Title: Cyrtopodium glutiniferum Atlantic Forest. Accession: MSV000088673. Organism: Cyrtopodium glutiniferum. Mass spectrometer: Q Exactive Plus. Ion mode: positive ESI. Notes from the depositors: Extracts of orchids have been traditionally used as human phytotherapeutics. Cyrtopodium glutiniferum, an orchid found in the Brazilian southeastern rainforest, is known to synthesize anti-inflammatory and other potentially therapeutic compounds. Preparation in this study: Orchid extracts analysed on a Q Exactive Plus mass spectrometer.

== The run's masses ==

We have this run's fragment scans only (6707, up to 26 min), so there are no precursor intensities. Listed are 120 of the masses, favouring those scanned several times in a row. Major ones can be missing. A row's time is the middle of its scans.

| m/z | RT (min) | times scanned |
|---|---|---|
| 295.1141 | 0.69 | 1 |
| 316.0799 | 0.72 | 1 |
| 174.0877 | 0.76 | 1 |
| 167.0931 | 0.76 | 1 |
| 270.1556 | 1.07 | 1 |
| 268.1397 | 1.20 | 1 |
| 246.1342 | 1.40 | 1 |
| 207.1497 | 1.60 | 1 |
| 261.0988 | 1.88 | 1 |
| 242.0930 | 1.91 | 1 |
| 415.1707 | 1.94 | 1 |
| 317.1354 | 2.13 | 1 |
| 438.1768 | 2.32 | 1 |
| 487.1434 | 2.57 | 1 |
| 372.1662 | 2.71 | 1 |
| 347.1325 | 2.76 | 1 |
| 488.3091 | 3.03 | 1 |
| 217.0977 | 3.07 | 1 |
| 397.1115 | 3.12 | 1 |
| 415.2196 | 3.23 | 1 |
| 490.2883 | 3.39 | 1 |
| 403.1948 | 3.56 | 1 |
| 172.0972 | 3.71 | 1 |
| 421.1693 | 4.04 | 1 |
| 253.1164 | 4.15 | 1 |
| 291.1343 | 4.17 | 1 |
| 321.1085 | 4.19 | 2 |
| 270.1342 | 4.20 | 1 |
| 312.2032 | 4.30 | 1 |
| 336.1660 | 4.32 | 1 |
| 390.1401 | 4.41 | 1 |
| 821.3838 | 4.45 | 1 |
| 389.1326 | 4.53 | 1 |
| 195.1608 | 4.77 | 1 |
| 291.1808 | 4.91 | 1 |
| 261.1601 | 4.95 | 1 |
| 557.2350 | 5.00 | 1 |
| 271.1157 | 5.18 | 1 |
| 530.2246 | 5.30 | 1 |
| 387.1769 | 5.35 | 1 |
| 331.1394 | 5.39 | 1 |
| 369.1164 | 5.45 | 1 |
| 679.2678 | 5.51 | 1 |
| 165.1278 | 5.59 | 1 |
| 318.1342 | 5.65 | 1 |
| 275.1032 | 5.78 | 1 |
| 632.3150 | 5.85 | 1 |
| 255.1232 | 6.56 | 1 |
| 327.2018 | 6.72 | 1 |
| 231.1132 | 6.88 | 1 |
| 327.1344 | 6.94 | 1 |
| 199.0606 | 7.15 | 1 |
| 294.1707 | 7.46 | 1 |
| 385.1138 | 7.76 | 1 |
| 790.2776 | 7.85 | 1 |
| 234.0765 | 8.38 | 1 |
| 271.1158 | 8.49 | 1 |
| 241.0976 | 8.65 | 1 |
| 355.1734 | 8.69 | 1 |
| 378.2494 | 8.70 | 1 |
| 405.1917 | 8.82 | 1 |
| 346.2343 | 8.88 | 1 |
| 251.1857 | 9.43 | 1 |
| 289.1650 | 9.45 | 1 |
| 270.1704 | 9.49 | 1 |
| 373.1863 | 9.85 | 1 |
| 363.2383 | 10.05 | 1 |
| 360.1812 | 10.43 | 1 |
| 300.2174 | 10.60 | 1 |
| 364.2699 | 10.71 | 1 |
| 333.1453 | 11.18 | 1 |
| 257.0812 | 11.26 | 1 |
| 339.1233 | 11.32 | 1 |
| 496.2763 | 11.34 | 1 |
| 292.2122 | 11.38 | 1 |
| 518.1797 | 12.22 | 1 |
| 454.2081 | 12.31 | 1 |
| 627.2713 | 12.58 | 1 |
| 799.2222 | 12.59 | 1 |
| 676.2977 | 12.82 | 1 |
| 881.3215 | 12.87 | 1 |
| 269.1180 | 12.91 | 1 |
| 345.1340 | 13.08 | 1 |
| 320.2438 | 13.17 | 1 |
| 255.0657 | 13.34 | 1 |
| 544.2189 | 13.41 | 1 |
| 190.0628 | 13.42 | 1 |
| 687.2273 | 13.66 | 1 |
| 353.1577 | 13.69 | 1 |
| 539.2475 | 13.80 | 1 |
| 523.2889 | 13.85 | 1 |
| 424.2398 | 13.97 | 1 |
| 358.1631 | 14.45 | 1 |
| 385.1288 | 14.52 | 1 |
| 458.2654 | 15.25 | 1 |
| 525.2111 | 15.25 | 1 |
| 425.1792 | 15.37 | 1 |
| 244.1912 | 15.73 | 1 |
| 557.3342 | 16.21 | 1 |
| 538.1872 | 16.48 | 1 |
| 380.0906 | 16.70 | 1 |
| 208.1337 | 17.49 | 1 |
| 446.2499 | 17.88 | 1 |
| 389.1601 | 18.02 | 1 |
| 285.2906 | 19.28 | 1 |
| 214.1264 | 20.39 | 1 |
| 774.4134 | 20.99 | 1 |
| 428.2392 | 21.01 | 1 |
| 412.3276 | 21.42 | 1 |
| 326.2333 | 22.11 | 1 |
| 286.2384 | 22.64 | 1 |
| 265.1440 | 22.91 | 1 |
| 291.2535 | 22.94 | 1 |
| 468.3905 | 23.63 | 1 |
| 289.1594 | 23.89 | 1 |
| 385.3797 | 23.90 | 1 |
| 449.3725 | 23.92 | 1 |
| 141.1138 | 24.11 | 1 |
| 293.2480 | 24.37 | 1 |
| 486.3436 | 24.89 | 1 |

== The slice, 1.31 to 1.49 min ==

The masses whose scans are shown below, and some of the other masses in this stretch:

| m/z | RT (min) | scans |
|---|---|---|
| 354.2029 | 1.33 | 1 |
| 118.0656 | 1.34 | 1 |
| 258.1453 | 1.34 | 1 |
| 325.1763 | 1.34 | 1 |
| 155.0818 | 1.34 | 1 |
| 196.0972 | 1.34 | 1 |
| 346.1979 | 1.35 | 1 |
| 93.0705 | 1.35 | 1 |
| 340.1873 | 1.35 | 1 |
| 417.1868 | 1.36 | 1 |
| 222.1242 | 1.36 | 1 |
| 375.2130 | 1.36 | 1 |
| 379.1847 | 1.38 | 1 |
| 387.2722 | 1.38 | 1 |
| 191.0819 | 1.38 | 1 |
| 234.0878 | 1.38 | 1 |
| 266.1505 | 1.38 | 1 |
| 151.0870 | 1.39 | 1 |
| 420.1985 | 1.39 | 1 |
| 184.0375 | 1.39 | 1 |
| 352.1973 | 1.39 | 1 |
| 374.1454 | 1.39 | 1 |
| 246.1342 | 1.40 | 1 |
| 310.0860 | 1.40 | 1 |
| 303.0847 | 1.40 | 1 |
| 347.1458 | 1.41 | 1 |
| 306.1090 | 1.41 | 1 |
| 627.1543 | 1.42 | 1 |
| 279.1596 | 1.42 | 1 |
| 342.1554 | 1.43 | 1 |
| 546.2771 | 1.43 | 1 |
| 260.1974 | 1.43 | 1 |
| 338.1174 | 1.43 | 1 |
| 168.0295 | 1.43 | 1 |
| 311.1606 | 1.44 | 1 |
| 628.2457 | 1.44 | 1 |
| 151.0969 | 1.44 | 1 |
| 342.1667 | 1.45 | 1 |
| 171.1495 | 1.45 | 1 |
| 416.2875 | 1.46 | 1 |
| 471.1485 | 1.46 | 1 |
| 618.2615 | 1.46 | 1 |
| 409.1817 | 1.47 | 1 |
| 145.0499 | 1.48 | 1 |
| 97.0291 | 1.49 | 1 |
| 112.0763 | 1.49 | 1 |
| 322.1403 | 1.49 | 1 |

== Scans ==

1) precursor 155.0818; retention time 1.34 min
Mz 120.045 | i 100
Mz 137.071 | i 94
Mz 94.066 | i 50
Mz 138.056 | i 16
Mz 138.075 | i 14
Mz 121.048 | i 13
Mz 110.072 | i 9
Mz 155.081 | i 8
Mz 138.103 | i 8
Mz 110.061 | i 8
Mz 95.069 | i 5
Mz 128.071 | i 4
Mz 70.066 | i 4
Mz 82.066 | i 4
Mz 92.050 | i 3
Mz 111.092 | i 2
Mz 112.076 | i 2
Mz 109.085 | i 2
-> Likely formula C7H10N2O2 ([M+H]+, ion C7H11N2O2+).
Peak formulas, by exact mass:
- 94.066: C6H8N+ (loss of CH3NO2)
- 110.061: C6H8NO+ (loss of CH3NO)
- 120.045: C7H6NO+ (loss of H2O + NH3)
- 137.071: C7H9N2O+ (loss of H2O)
- 138.056: C7H8NO2+ (loss of NH3)
- 155.081: precursor

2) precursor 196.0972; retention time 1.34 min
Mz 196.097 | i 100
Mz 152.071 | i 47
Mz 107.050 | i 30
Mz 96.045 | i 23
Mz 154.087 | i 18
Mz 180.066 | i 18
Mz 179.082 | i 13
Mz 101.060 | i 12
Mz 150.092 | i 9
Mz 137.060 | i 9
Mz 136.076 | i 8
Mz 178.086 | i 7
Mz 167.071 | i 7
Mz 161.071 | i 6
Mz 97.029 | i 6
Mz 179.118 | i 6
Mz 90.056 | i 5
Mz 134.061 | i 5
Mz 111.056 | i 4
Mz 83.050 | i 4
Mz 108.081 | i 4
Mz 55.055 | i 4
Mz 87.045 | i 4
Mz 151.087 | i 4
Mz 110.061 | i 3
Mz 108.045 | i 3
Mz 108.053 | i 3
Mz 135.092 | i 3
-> Ion formula C10H14NO3+; adduct and structure open.
Peak formulas, by exact mass:
- 55.055: C4H7+ (loss of C6H7NO3)
- 83.050: C5H7O+ (loss of C5H7NO2)
- 87.045: C4H7O2+ (loss of C6H7NO)
- 90.056: C3H8NO2+ (loss of C7H6O)
- 96.045: C5H6NO+ (loss of C5H8O2)
- 97.029: C5H5O2+ (loss of C5H9NO)
- 101.060: C5H9O2+ (loss of C5H5NO)
- 107.050: C7H7O+ (loss of C3H7NO2)
- 108.045: C6H6NO+ (loss of C4H8O2)
- 108.081: C7H10N+ (loss of C3H4O3)
- 110.061: C6H8NO+ (loss of C4H6O2)
- 134.061: C8H8NO+ (loss of C2H6O2)
- 136.076: C8H10NO+ (loss of C2H4O2)
- 137.060: C8H9O2+ (loss of C2H5NO)
- 150.092: C9H12NO+ (loss of CH2O2)
- 152.071: C8H10NO2+ (loss of C2H4O)
- 154.087: C8H12NO2+ (loss of C2H2O)
- 167.071: C9H11O3+ (loss of CH3N)
- 178.086: C10H12NO2+ (loss of H2O)
- 180.066: C9H10NO3+ (loss of CH4)
- 196.097: precursor

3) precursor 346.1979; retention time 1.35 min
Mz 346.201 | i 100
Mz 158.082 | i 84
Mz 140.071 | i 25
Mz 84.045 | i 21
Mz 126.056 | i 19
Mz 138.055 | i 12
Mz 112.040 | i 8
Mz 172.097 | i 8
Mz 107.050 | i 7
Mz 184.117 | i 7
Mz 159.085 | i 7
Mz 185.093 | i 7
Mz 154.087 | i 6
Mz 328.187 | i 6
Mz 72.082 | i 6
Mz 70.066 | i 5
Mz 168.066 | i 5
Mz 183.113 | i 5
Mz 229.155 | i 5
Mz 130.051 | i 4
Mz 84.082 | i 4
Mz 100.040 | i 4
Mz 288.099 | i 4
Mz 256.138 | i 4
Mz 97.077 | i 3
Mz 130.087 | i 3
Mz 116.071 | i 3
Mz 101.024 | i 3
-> Likely formula C15H27N3O6 ([M+H]+, ion C15H28N3O6+).
Peak formulas, by exact mass:
- 70.066: C4H8N+
- 72.082: C4H10N+
- 84.045: C4H6NO+
- 84.082: C5H10N+
- 97.077: C5H9N2+
- 100.040: C4H6NO2+
- 107.050: C7H7O+
- 112.040: C5H6NO2+
- 126.056: C6H8NO2+
- 130.051: C5H8NO3+
- 130.087: C6H12NO2+
- 138.055: C7H8NO2+
- 140.071: C7H10NO2+
- 154.087: C8H12NO2+ (loss of C7H16N2O4)
- 158.082: C7H12NO3+ (loss of C8H16N2O3)
- 168.066: C8H10NO3+ (loss of C7H18N2O3)
- 172.097: C8H14NO3+ (loss of C7H14N2O3)
- 183.113: C9H15N2O2+ (loss of C6H13NO4)
- 185.093: C8H13N2O3+ (loss of C7H15NO3)
- 229.155: C11H21N2O3+ (loss of C4H7NO3)
- 346.201: precursor

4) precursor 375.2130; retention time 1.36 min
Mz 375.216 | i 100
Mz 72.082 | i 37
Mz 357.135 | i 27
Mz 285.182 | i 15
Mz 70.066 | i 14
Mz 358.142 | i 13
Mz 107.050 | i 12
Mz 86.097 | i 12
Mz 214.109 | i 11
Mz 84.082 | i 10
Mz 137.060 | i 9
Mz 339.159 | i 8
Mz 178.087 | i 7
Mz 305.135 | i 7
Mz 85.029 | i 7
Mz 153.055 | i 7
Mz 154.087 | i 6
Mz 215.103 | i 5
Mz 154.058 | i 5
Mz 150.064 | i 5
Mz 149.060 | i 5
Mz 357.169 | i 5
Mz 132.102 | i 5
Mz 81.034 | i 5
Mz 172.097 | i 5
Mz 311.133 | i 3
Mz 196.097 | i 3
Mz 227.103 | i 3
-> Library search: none. No confident formula. By mass alone: 107.050 C7H7O+, 86.097 C5H12N+, 85.029 C4H5O2+, 84.082 C5H10N+, 81.034 C5H5O+, 70.066 C4H8N+.

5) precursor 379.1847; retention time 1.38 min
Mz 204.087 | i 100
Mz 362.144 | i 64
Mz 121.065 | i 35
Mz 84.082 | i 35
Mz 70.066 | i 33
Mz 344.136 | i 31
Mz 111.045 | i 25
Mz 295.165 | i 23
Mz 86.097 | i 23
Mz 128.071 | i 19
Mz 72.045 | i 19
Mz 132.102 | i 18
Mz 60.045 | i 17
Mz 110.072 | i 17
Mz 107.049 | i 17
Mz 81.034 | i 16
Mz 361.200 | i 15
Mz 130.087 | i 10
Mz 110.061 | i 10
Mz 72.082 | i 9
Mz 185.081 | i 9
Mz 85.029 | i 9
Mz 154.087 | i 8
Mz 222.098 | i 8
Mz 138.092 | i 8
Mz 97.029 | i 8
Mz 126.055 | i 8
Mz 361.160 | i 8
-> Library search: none. No confident formula. By mass alone: 138.092 C8H12NO+, 132.102 C6H14NO2+, 130.087 C6H12NO2+, 128.071 C6H10NO2+, 121.065 C8H9O+, 111.045 C6H7O2+, 110.072 C5H8N3+, 110.061 C6H8NO+, 107.049 C7H7O+, 97.029 C5H5O2+, 86.097 C5H12N+, 85.029 C4H5O2+, 84.082 C5H10N+, 81.034 C5H5O+, 72.082 C4H10N+, 72.045 C3H6NO+, 60.045 C2H6NO+.

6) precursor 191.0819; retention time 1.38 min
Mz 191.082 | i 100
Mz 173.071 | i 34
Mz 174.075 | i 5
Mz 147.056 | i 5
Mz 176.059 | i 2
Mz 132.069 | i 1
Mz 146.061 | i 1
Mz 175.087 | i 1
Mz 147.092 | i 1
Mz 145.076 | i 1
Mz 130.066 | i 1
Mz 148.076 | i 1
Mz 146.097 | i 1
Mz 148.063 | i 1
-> Likely formula C10H10N2O2 ([M+H]+, ion C10H11N2O2+).
Peak formulas, by exact mass:
- 146.061: C9H8NO+ (loss of CH3NO)
- 147.056: C8H7N2O+ (loss of C2H4O)
- 173.071: C10H9N2O+ (loss of H2O)
- 191.082: precursor
Ranked candidates for C10H10N2O2 [M+H]+:
- 2-[(1S)-1-hydroxyethyl]-1H-quinazolin-4-one, CC(O)c1nc(O)c2ccccc2n1 (20%)
- not listed (80%)

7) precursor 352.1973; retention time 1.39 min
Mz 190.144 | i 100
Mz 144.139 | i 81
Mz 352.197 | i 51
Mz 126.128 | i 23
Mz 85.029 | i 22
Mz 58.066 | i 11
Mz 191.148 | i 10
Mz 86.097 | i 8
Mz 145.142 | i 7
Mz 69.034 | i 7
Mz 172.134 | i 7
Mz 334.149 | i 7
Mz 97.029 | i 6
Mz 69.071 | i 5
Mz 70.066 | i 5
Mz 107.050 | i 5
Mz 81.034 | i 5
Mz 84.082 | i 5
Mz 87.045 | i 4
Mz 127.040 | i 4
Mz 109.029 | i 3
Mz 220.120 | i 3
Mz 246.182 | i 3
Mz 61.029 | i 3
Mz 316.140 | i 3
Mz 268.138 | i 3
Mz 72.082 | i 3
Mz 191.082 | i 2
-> Likely formula C15H29NO8 ([M+H]+, ion C15H30NO8+).
Peak formulas, by exact mass:
- 58.066: C3H8N+
- 69.034: C4H5O+
- 69.071: C5H9+
- 70.066: C4H8N+
- 81.034: C5H5O+
- 84.082: C5H10N+
- 85.029: C4H5O2+
- 86.097: C5H12N+
- 87.045: C4H7O2+
- 97.029: C5H5O2+
- 107.050: C7H7O+
- 126.128: C8H16N+
- 127.040: C6H7O3+
- 144.139: C8H18NO+
- 172.134: C9H18NO2+ (loss of C6H12O6)
- 190.144: C9H20NO3+ (loss of C6H10O5)
- 352.197: precursor

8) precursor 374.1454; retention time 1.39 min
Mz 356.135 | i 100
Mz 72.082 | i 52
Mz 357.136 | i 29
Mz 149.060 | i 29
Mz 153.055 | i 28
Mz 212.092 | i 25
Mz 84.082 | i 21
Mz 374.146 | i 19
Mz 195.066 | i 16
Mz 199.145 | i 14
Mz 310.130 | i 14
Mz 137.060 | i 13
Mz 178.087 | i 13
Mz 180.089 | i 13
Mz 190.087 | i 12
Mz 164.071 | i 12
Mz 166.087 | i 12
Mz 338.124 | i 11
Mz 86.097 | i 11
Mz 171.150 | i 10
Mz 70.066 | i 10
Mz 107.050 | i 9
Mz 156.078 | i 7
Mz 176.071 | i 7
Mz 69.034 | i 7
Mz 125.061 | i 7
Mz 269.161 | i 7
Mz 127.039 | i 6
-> Ion formula C16H24NO9+; adduct and structure open.
Peak formulas, by exact mass:
- 69.034: C4H5O+
- 70.066: C4H8N+
- 72.082: C4H10N+
- 84.082: C5H10N+
- 86.097: C5H12N+
- 107.050: C7H7O+
- 125.061: C7H9O2+
- 127.039: C6H7O3+
- 137.060: C8H9O2+
- 149.060: C9H9O2+
- 153.055: C8H9O3+
- 164.071: C9H10NO2+
- 166.087: C9H12NO2+
- 176.071: C10H10NO2+ (loss of C6H14O7)
- 178.087: C10H12NO2+ (loss of C6H12O7)
- 180.089: C6H14NO5+ (loss of C10H10O4)
- 190.087: C11H12NO2+ (loss of C5H12O7)
- 195.066: C10H11O4+ (loss of C6H13NO5)
- 212.092: C10H14NO4+ (loss of C6H10O5)
- 310.130: C15H20NO6+ (loss of CH2O2 + H2O)
- 356.135: C16H22NO8+ (loss of H2O)
- 374.146: precursor

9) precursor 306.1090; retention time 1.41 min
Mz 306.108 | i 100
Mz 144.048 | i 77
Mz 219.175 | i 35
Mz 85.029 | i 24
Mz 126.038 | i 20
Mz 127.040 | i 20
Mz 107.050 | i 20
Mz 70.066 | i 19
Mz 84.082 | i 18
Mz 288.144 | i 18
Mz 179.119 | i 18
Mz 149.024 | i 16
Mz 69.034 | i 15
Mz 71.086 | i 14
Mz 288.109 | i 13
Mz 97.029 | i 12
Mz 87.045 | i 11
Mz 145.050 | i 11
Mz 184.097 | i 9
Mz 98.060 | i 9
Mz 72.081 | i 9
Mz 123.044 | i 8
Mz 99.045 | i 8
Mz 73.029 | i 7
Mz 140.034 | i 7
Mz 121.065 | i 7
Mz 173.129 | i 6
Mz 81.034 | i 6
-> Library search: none. No confident formula. By mass alone: 127.040 C6H7O3+, 123.044 C7H7O2+, 121.065 C8H9O+, 107.050 C7H7O+, 99.045 C5H7O2+, 98.060 C5H8NO+, 97.029 C5H5O2+, 87.045 C4H7O2+, 85.029 C4H5O2+, 84.082 C5H10N+, 81.034 C5H5O+, 73.029 C3H5O2+, 72.081 C4H10N+, 69.034 C4H5O+.

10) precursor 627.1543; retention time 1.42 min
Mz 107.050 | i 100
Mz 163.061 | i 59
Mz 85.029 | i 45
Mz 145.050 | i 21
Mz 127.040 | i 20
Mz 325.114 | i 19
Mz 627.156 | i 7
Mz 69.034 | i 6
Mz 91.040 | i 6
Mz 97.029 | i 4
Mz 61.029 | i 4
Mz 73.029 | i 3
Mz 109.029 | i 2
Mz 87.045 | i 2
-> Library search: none. Candidate ion formulas, none certain: C25H32NaO17+, score 0.62; C20H36O20P+, score 0.30. If right, neutral C25H32O17, [M+Na]+. Under C25H32NaO17+: assigned product ions: 325.114 C12H21O10+, 163.061 C6H11O5+, 145.050 C6H9O4+, 127.040 C6H7O3+, 107.050 C7H7O+, 97.029 C5H5O2+, 91.040 C3H7O3+, 85.029 C4H5O2+, 69.034 C4H5O+.

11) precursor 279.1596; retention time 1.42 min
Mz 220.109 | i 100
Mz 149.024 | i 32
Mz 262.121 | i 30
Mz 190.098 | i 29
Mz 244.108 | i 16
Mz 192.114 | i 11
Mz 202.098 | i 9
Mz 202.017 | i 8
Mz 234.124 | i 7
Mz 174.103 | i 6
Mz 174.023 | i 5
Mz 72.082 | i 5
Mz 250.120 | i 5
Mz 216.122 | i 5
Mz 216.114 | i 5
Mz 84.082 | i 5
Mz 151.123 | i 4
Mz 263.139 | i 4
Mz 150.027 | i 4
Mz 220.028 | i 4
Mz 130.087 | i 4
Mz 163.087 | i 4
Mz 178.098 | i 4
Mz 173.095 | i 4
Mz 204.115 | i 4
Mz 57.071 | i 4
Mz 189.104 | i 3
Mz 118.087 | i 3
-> Likely formula C16H22O4 ([M+H]+, ion C16H23O4+).

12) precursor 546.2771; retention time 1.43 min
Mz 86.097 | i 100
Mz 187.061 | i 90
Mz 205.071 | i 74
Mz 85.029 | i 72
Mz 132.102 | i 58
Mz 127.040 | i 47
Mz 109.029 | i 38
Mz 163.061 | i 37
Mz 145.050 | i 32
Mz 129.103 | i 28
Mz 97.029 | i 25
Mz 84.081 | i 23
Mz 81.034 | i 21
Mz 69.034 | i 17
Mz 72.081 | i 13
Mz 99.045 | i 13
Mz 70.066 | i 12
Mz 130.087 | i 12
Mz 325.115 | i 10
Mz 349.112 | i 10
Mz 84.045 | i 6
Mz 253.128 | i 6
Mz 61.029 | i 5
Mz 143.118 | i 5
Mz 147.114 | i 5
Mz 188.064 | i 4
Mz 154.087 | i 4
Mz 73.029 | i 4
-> Ion formula probably C22H44NO14+. Another ion of the same compound would help confirm this.
Peak formulas, by exact mass:
- 61.029: C2H5O2+
- 69.034: C4H5O+
- 70.066: C4H8N+
- 72.081: C4H10N+
- 81.034: C5H5O+
- 84.045: C4H6NO+
- 84.081: C5H10N+
- 85.029: C4H5O2+
- 86.097: C5H12N+
- 97.029: C5H5O2+
- 99.045: C5H7O2+
- 109.029: C6H5O2+
- 127.040: C6H7O3+
- 130.087: C6H12NO2+
- 132.102: C6H14NO2+
- 145.050: C6H9O4+
- 154.087: C8H12NO2+
- 163.061: C6H11O5+
- 187.061: C8H11O5+
- 205.071: C8H13O6+
- 325.115: C12H21O10+

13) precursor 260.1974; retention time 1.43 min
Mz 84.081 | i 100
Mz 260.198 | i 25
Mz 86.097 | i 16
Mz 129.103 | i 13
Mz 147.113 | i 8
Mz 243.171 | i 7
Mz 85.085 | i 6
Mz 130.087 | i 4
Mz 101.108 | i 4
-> Level 2: H-Lys-Leu-OH | C12H25N3O3 | [M+H]+ | CC(C)CC(NC(=O)C(N)CCCCN)C(=O)O Ambiguous: Lysyl-Isoleucine (CCC(C)C(NC(=O)C(N)CCCCN)C(=O)O) fits too.
Peak formulas, by exact mass:
- 84.081: C5H10N+ (loss of C7H16N2O3)
- 86.097: C5H12N+ (loss of C7H14N2O3)
- 101.108: C5H13N2+ (loss of C7H13NO3)
- 129.103: C6H13N2O+ (loss of C6H13NO2)
- 130.087: C6H12NO2+ (loss of C6H14N2O)
- 147.113: C6H15N2O2+ (loss of C6H11NO)
- 243.171: C12H23N2O3+ (loss of NH3)
- 260.198: precursor

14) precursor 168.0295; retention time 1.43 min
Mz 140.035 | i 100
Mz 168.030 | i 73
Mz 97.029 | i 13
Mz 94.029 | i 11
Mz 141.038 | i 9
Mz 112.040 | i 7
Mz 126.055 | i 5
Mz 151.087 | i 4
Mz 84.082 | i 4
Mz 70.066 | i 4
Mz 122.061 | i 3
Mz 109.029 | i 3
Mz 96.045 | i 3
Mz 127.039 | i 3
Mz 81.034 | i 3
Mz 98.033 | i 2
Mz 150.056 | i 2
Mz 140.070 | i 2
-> [M+H]+ of C7H5NO4; a weak lead is 2,6-Pyridinedicarboxylic acid, O=C(O)c1cccc(C(=O)O)n1 or something close to it.
Peak formulas, by exact mass:
- 94.029: C5H4NO+ (loss of C2H2O3)
- 97.029: C5H5O2+ (loss of C2HNO2)
- 112.040: C5H6NO2+ (loss of C2O2)
- 140.035: C6H6NO3+ (loss of CO)
- 168.030: precursor
Ranked candidates for C7H5NO4 [M+H]+:
- 2,6-Pyridinedicarboxylic acid, O=C(O)c1cccc(C(=O)O)n1 (49%)
- 6-formyl-5-hydroxypyridine-2-carboxylic acid, O=Cc1nc(C(=O)O)ccc1O (5%)
- 6-formyl-4-oxo-1H-pyridine-2-carboxylic acid, O=Cc1cc(=O)cc(C(=O)O)[nH]1 (3%)
- not listed (43%)

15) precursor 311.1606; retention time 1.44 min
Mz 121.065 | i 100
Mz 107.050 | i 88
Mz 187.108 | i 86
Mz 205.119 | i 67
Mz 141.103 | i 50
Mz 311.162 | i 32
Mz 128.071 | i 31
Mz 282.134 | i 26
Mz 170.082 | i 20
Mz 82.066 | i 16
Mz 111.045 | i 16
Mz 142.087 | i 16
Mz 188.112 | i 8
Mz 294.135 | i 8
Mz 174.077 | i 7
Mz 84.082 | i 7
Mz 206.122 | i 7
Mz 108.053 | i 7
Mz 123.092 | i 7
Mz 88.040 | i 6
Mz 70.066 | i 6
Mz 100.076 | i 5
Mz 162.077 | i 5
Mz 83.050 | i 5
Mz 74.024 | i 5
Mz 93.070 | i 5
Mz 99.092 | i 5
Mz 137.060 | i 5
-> Ion formula probably C15H23N2O5+.
Peak formulas, by exact mass:
- 70.066: C4H8N+
- 74.024: C2H4NO2+
- 82.066: C5H8N+
- 83.050: C5H7O+
- 84.082: C5H10N+
- 88.040: C3H6NO2+
- 93.070: C7H9+
- 99.092: C5H11N2+
- 100.076: C5H10NO+
- 107.050: C7H7O+
- 111.045: C6H7O2+
- 121.065: C8H9O+ (loss of C7H14N2O4)
- 123.092: C7H11N2+ (loss of C8H12O5)
- 128.071: C6H10NO2+ (loss of C9H13NO3)
- 137.060: C8H9O2+ (loss of C7H14N2O3)
- 141.103: C7H13N2O+ (loss of C8H10O4)
- 142.087: C7H12NO2+ (loss of C8H11NO3)
- 162.077: C6H12NO4+ (loss of C9H11NO)
- 170.082: C8H12NO3+ (loss of C7H11NO2)
- 174.077: C7H12NO4+ (loss of C8H11NO)
- 187.108: C8H15N2O3+ (loss of C7H8O2)
- 205.119: C8H17N2O4+ (loss of C7H6O)
- 282.134: C14H20NO5+ (loss of CH3N)
- 294.135: C15H20NO5+ (loss of NH3)
- 311.162: precursor

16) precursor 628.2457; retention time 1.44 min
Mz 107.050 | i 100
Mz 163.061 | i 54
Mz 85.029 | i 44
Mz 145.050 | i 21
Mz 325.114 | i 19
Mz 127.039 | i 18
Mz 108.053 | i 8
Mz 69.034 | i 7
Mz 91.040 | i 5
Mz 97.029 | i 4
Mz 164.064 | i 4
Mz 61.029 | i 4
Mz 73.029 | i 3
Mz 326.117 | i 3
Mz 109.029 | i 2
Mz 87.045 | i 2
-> Likely formula C25H38O17 ([M+NH4]+, ion C25H42NO17+).
Peak formulas, by exact mass:
- 69.034: C4H5O+
- 85.029: C4H5O2+
- 91.040: C3H7O3+
- 97.029: C5H5O2+
- 107.050: C7H7O+
- 127.039: C6H7O3+
- 145.050: C6H9O4+
- 163.061: C6H11O5+
- 325.114: C12H21O10+

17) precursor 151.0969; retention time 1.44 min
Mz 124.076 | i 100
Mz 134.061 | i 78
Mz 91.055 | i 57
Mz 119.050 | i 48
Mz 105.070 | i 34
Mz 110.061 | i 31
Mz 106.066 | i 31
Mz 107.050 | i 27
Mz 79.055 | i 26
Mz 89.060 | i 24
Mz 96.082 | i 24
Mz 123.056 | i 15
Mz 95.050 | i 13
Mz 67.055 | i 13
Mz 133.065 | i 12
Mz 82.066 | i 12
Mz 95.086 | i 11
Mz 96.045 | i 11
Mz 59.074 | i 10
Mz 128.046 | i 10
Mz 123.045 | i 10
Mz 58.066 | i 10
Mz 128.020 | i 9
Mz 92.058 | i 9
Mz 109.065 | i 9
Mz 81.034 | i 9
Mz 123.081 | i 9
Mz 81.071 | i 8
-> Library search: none. No confident formula. By mass alone: 106.066 C7H8N+, 96.082 C6H10N+, 89.060 C4H9O2+, 82.066 C5H8N+.

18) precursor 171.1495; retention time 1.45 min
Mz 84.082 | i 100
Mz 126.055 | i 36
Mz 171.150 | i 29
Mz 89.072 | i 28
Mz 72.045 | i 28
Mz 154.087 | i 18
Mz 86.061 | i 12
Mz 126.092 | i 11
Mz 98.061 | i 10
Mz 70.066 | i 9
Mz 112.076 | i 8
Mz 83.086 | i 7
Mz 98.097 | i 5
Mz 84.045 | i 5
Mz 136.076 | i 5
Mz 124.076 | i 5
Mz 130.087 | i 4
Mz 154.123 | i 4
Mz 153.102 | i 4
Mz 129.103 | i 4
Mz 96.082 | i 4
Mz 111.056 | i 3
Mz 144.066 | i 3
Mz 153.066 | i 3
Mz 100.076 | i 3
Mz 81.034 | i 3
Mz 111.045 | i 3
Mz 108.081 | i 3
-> Likely formula C9H18N2O ([M+H]+, ion C9H19N2O+).
Peak formulas, by exact mass:
- 70.066: C4H8N+ (loss of C5H11NO)
- 72.045: C3H6NO+ (loss of C6H13N)
- 83.086: C6H11+ (loss of C3H8N2O)
- 84.045: C4H6NO+ (loss of C5H13N)
- 84.082: C5H10N+ (loss of C4H9NO)
- 86.061: C4H8NO+ (loss of C5H11N)
- 89.072: C3H9N2O+ (loss of C6H10)
- 98.061: C5H8NO+ (loss of C4H11N)
- 98.097: C6H12N+ (loss of C3H7NO)
- 112.076: C6H10NO+ (loss of C3H9N)
- 126.092: C7H12NO+ (loss of C2H7N)
- 171.150: precursor

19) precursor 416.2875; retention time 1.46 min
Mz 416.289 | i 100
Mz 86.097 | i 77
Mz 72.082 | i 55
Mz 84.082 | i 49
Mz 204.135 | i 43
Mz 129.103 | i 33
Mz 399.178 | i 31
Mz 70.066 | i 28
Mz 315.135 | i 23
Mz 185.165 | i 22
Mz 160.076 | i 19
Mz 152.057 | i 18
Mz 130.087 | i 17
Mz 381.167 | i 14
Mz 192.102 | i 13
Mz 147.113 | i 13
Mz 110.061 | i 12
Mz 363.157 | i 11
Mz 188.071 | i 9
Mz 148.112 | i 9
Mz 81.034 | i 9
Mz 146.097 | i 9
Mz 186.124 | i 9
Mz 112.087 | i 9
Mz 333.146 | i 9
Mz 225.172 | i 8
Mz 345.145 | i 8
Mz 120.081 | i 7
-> Likely formula C19H37N5O5 ([M+H]+, ion C19H38N5O5+). Class: Polypeptides.
Peak formulas, by exact mass:
- 70.066: C4H8N+
- 72.082: C4H10N+
- 81.034: C5H5O+
- 84.082: C5H10N+
- 86.097: C5H12N+
- 110.061: C6H8NO+
- 112.087: C5H10N3+
- 120.081: C8H10N+
- 129.103: C6H13N2O+
- 130.087: C6H12NO2+
- 146.097: C10H12N+
- 147.113: C6H15N2O2+
- 148.112: C10H14N+
- 160.076: C10H10NO+
- 185.165: C10H21N2O+
- 186.124: C8H16N3O2+
- 188.071: C11H10NO2+
- 192.102: C11H14NO2+
- 204.135: C8H18N3O3+
- 225.172: C11H21N4O+ (loss of C8H17NO4)
- 416.289: precursor
Ranked candidates for C19H37N5O5 [M+H]+:
- CC(C)CC(NC(=O)CN)C(=O)NC(C(=O)NC(CCCCN)C(=O)O)C(C)C (8%)
- CC(C)CC(N)C(=O)NC(C(=O)NCC(=O)NC(CCCCN)C(=O)O)C(C)C (in silico) (3%)
- not listed (89%)

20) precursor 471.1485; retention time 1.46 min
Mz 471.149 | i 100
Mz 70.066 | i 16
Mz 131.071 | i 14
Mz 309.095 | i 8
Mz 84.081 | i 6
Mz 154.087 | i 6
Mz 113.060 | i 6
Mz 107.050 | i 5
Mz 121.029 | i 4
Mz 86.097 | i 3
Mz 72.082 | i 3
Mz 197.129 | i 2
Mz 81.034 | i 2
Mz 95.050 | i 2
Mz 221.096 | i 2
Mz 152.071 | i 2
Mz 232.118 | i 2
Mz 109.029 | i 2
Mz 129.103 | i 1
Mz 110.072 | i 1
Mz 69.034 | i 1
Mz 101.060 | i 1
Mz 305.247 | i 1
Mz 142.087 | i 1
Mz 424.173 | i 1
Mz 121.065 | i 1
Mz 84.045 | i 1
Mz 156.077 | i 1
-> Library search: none. No confident formula. By mass alone: 156.077 C6H10N3O2+, 154.087 C8H12NO2+, 152.071 C8H10NO2+, 142.087 C7H12NO2+, 131.071 C6H11O3+, 129.103 C6H13N2O+, 121.065 C8H9O+, 113.060 C6H9O2+, 110.072 C5H8N3+, 109.029 C6H5O2+, 107.050 C7H7O+, 101.060 C5H9O2+, 95.050 C6H7O+, 86.097 C5H12N+, 84.081 C5H10N+, 84.045 C4H6NO+, 81.034 C5H5O+, 72.082 C4H10N+, 69.034 C4H5O+.

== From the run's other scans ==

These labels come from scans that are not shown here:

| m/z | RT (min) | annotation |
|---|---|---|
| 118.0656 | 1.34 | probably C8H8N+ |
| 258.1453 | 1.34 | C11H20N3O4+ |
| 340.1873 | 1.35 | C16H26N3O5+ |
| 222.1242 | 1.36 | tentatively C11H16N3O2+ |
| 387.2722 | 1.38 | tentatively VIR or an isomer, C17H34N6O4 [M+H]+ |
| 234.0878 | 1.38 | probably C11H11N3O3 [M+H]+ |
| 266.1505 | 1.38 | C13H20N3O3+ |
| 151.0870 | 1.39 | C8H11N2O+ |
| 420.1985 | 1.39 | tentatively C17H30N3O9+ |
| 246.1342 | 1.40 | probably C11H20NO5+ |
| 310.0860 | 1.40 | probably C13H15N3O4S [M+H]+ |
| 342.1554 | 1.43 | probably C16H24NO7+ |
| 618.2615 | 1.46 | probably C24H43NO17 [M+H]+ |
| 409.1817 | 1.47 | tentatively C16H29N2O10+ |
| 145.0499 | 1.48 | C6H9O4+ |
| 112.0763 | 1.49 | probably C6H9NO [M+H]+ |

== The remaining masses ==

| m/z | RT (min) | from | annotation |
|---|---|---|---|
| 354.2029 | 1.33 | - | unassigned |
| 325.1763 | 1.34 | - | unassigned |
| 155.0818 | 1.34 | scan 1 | probably C7H10N2O2 [M+H]+ |
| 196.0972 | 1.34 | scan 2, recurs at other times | C10H14NO3+ (perhaps background, or a peak's tail) |
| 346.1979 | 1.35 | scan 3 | probably C15H27N3O6 [M+H]+ |
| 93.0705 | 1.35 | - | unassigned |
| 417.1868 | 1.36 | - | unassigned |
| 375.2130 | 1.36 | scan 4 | unassigned |
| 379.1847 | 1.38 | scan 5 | unassigned |
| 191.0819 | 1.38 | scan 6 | probably C10H10N2O2 [M+H]+ |
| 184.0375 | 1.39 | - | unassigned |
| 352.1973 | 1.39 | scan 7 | probably C15H29NO8 [M+H]+ |
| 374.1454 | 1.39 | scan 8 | C16H24NO9+ |
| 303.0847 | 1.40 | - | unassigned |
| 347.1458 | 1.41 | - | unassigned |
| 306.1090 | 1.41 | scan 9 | unassigned |
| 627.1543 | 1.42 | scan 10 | unassigned |
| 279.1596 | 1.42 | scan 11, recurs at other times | probably C16H22O4 [M+H]+ (perhaps background, or a peak's tail) |
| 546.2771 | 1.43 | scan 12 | tentatively C22H44NO14+ |
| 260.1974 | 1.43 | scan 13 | putatively H-Lys-Leu-OH or an isomer, C12H25N3O3 [M+H]+ |
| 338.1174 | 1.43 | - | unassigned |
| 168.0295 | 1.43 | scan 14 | tentatively 2,6-Pyridinedicarboxylic acid or an isomer, C7H5NO4 [M+H]+ |
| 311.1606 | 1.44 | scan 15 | tentatively C15H23N2O5+ |
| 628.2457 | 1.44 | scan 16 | probably C25H38O17 [M+NH4]+ |
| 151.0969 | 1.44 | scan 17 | unassigned |
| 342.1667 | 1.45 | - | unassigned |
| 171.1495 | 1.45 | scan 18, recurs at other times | probably C9H18N2O [M+H]+ (perhaps background, or a peak's tail) |
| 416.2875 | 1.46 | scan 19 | probably C19H37N5O5 [M+H]+ |
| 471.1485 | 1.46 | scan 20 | unassigned |
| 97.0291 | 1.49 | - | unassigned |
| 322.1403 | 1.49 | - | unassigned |